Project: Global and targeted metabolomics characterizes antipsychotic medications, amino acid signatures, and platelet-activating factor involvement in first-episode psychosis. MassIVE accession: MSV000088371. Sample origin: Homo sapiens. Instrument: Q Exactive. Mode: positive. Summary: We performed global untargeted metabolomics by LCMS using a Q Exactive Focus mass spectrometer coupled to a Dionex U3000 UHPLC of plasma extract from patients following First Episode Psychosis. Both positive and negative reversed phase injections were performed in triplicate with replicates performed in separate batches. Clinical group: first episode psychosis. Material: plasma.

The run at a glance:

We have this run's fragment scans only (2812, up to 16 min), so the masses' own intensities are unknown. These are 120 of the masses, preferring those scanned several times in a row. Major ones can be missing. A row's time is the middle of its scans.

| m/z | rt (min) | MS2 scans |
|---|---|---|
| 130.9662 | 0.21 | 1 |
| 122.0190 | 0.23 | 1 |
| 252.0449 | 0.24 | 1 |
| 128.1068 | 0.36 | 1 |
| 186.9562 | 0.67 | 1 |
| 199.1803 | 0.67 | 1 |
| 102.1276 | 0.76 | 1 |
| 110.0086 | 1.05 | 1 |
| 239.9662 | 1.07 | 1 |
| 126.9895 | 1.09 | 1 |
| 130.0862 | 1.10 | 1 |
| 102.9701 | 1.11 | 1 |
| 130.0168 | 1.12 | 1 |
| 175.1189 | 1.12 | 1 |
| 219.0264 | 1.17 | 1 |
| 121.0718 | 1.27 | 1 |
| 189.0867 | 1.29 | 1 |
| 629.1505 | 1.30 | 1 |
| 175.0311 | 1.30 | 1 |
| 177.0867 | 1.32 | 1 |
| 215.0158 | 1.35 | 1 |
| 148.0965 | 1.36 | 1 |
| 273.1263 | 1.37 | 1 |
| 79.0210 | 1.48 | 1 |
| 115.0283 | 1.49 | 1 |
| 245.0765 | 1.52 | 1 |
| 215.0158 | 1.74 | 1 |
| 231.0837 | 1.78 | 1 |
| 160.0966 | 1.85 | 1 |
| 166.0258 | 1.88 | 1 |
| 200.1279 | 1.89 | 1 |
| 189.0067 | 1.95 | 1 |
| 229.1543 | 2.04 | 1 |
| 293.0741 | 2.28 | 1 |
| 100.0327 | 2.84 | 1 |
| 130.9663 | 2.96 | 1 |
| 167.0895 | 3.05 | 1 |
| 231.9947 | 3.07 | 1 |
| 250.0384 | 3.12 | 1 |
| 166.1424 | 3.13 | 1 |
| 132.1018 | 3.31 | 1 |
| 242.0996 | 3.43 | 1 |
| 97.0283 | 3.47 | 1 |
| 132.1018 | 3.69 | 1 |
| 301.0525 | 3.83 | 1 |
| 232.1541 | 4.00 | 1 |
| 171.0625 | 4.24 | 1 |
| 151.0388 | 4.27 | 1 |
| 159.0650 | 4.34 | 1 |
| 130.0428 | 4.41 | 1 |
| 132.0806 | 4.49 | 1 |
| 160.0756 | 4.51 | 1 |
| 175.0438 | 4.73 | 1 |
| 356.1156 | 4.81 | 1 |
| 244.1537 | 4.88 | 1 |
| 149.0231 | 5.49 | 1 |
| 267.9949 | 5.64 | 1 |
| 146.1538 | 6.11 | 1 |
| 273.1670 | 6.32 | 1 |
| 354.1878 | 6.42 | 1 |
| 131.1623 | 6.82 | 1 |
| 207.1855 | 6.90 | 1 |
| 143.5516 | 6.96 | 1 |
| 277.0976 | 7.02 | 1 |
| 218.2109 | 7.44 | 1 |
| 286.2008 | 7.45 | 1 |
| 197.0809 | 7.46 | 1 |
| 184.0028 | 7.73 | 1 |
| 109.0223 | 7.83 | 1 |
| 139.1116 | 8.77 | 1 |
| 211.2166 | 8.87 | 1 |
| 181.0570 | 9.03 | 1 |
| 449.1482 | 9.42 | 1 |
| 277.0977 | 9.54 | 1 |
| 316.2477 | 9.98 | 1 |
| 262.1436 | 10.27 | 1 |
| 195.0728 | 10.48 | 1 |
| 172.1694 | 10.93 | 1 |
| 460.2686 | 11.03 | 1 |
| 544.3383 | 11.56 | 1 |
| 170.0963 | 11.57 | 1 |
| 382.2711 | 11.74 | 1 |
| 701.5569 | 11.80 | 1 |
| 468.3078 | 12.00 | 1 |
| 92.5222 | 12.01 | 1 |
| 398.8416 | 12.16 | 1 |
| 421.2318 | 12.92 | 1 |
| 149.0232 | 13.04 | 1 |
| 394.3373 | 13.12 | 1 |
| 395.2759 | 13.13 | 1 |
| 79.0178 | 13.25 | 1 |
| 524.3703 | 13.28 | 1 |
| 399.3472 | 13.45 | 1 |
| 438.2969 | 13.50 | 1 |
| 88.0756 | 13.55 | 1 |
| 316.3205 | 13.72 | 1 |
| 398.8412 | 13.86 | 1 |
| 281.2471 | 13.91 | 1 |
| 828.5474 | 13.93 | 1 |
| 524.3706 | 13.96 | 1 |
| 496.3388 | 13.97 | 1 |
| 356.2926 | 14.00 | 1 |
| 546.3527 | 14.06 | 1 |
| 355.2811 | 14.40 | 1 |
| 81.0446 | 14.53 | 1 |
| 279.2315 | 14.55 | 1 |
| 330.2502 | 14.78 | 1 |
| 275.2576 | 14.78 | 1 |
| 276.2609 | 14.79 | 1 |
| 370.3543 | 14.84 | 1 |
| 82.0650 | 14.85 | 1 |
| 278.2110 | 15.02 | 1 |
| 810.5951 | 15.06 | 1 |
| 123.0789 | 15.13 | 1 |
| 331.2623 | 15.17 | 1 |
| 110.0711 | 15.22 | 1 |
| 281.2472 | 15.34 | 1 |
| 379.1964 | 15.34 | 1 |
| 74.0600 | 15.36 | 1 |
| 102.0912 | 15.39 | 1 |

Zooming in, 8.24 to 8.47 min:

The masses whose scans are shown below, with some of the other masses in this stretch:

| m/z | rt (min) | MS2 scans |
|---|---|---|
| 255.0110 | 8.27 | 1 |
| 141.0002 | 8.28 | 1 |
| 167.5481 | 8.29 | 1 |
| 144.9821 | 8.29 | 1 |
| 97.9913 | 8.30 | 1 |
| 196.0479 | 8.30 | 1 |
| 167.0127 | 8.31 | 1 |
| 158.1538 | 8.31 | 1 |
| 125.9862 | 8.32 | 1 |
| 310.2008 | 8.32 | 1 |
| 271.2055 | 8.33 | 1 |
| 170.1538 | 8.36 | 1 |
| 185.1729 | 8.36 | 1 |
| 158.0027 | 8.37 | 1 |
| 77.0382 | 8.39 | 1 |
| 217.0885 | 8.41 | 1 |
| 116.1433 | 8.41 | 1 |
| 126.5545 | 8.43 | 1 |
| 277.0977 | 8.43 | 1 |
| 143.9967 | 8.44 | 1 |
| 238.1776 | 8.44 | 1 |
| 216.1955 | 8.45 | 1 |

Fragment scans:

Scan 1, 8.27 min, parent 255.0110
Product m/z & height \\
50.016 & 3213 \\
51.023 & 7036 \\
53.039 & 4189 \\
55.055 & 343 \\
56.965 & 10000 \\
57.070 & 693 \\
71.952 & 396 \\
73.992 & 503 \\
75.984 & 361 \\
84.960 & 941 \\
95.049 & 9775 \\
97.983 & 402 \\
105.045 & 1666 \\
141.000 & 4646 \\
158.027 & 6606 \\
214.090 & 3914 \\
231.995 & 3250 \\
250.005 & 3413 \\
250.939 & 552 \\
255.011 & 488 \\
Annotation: Low-mass fragments fit 53.039 C4H5+, 51.023 C4H3+.

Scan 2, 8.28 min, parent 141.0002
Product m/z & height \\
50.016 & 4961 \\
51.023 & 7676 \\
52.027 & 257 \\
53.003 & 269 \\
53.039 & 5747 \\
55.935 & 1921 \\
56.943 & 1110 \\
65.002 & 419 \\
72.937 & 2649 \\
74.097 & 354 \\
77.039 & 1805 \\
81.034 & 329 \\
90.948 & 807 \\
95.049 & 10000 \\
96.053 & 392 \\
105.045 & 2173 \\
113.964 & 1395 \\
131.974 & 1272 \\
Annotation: Composition C6H5O2S+; not identified further. Possibly formed in the source. Some main peaks are unassigned, so the spectrum may be mixed.

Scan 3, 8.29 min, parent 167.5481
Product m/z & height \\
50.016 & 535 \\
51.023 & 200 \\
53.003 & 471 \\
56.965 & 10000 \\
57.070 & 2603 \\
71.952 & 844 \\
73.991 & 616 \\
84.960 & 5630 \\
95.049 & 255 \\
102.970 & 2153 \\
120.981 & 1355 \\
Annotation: Likely inorganic or metal-containing ion.

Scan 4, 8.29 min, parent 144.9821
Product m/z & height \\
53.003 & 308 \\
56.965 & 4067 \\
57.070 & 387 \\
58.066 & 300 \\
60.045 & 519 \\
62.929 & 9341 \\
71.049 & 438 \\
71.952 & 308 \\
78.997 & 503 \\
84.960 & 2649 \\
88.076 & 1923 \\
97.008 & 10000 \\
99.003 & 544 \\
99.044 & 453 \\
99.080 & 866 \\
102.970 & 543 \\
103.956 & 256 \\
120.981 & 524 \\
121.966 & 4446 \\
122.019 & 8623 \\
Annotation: No confident match or formula.

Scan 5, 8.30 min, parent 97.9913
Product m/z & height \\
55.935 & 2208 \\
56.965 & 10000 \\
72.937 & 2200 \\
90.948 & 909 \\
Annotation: Likely inorganic or metal-containing ion.

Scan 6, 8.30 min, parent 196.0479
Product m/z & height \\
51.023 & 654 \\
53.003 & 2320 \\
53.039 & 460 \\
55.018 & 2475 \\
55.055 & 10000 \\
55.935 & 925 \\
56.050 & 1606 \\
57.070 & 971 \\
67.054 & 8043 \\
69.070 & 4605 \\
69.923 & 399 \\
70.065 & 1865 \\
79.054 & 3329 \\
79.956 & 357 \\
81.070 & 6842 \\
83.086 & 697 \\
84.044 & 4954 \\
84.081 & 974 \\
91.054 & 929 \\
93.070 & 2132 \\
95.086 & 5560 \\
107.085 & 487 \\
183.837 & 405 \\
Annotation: Low-mass fragments fit 91.054 C7H7+, 84.044 C4H6NO+, 56.050 C3H6N+, 55.018 C3H3O+, 51.023 C4H3+. Possible markers: 84.044 (glutamate or glutamine fragment).

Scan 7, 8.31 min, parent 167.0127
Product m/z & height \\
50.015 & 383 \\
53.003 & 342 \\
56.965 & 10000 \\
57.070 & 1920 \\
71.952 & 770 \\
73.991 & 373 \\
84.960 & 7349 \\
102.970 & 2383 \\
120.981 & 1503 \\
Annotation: Likely inorganic or metal-containing ion.

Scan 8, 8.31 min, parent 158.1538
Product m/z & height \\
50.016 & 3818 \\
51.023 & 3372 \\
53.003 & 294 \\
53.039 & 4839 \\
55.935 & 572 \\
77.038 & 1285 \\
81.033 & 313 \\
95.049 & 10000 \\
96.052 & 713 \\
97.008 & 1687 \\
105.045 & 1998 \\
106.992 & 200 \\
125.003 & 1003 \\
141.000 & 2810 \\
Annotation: Best ion formula, uncertain: C9H20NO+. The call may need more than this one scan. Some main peaks are unassigned, so the spectrum may be mixed.

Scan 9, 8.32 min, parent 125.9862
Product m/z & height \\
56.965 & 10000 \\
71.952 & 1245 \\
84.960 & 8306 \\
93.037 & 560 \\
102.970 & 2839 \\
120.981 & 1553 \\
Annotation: Likely inorganic or metal-containing ion.

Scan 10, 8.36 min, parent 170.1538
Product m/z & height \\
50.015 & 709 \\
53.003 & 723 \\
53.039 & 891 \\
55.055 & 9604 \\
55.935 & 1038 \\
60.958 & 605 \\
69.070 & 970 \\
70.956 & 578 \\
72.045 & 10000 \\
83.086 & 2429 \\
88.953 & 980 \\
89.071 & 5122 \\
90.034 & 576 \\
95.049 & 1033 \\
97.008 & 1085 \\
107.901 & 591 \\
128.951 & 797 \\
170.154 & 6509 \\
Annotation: C10H20NO+; most likely C10H19NO as [M+H]+. No structure assigned.
Peak formulas, by exact mass: m/z 53.003 C3HO+; m/z 53.039 C4H5+; m/z 55.055 C4H7+; m/z 69.070 C5H9+; m/z 72.045 C3H6NO+; m/z 83.086 C6H11+; m/z 170.154 C10H20NO+ precursor

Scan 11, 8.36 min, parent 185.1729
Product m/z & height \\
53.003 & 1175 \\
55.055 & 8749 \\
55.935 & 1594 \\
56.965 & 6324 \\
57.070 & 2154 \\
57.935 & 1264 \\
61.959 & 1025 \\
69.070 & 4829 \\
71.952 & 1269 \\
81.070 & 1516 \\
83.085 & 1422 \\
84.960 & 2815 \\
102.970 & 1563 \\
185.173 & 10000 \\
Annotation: Composition C11H22NO+; not identified further. The selected precursor is its M+1 isotope peak.

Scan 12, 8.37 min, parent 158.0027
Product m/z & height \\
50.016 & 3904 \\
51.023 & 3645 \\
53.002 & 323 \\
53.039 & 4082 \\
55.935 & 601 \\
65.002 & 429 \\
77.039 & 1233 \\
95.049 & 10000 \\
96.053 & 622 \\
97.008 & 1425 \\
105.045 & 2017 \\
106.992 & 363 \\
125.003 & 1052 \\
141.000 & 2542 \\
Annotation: No confident match or formula.

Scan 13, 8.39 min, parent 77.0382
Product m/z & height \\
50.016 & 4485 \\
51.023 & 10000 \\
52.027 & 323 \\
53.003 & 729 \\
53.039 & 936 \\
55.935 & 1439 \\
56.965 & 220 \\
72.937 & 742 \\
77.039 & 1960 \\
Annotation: Tentatively Phenol, Oc1ccccc1 (C6H6O, [M+H-H2O]+).
Candidates for C6H6O [M+H-H2O]+, with the chance of each: Phenol, Oc1ccccc1 68%; not listed 32%
Peak formulas, by exact mass: m/z 50.016 C4H2+•; m/z 51.023 C4H3+; m/z 77.039 C6H5+ precursor

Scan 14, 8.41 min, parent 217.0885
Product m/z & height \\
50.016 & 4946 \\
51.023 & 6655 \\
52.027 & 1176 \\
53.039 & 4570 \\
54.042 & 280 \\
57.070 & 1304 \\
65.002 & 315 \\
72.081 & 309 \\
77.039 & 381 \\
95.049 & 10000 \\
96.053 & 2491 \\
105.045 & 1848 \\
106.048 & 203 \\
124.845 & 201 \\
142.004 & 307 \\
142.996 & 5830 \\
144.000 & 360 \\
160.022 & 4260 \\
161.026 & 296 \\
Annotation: Low-mass fragments fit 95.049 C6H7O+, 57.070 C4H9+, 53.039 C4H5+, 51.023 C4H3+.

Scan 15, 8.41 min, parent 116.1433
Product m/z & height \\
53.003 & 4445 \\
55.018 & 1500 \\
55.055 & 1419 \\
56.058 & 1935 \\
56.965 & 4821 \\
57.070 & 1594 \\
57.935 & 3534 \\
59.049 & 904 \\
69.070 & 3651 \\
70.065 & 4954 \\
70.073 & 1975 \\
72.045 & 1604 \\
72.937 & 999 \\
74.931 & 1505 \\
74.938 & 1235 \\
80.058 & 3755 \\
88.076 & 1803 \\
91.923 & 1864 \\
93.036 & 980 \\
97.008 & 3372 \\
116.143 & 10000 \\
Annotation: Precursor loses C3H9N to 57.070. Low-mass fragments fit 57.070 C4H9+.

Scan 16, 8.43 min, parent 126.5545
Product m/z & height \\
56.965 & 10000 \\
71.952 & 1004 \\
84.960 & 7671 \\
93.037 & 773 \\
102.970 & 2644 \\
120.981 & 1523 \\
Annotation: Likely inorganic or metal-containing ion.

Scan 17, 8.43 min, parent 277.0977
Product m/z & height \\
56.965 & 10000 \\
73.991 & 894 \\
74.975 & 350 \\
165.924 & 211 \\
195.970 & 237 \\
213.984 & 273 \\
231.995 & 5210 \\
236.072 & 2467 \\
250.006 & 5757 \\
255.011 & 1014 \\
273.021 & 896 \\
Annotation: Probably not a sample metabolite as such: calcium adduct ion, CaC14H18N2Na+.

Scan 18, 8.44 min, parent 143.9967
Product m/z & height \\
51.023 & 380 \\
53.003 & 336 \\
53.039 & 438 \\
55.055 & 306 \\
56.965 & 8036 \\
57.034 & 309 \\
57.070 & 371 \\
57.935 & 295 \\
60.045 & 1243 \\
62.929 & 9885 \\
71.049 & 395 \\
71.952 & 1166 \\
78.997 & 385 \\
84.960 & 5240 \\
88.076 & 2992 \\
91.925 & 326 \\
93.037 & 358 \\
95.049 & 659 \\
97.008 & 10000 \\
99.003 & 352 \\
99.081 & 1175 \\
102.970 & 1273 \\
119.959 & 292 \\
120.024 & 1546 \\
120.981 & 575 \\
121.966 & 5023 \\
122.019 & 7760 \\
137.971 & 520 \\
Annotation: Likely inorganic or metal-containing ion. A better scan would help confirm this.

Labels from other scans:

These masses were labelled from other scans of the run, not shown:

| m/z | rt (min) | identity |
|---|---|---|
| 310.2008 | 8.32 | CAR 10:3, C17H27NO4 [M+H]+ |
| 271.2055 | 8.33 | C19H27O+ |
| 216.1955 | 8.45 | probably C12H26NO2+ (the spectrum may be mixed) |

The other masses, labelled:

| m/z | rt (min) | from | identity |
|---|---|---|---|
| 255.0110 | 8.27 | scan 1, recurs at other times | unknown (perhaps background, or a peak's tail) |
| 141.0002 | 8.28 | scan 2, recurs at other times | probably C6H5O2S+ (the spectrum may be mixed) (perhaps background, or a peak's tail) |
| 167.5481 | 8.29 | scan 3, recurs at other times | probably an inorganic or metal-containing ion (perhaps background, or a peak's tail) |
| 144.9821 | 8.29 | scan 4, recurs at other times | unknown (perhaps background, or a peak's tail) |
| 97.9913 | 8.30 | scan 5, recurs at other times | probably an inorganic or metal-containing ion (perhaps background, or a peak's tail) |
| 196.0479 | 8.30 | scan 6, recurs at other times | unknown (perhaps background, or a peak's tail) |
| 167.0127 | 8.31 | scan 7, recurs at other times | probably an inorganic or metal-containing ion (perhaps background, or a peak's tail) |
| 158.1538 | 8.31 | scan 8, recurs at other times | tentatively C9H20NO+ (the spectrum may be mixed) (perhaps background, or a peak's tail) |
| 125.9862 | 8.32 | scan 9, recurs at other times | probably an inorganic or metal-containing ion (perhaps background, or a peak's tail) |
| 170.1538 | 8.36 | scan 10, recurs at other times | probably C10H19NO [M+H]+ (perhaps background, or a peak's tail) |
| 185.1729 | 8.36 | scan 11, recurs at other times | perhaps an isotope peak of C11H22NO+ (perhaps background, or a peak's tail) |
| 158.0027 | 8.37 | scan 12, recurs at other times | unknown (perhaps background, or a peak's tail) |
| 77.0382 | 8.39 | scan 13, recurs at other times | tentatively Phenol, C6H6O [M+H-H2O]+ (perhaps background, or a peak's tail) |
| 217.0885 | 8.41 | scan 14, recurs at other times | unknown (perhaps background, or a peak's tail) |
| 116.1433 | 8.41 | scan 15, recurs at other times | unknown (perhaps background, or a peak's tail) |
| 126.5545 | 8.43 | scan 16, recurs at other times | probably an inorganic or metal-containing ion (perhaps background, or a peak's tail) |
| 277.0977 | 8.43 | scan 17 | probably a calcium adduct ion |
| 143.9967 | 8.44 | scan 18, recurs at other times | probably an inorganic or metal-containing ion (perhaps background, or a peak's tail) |
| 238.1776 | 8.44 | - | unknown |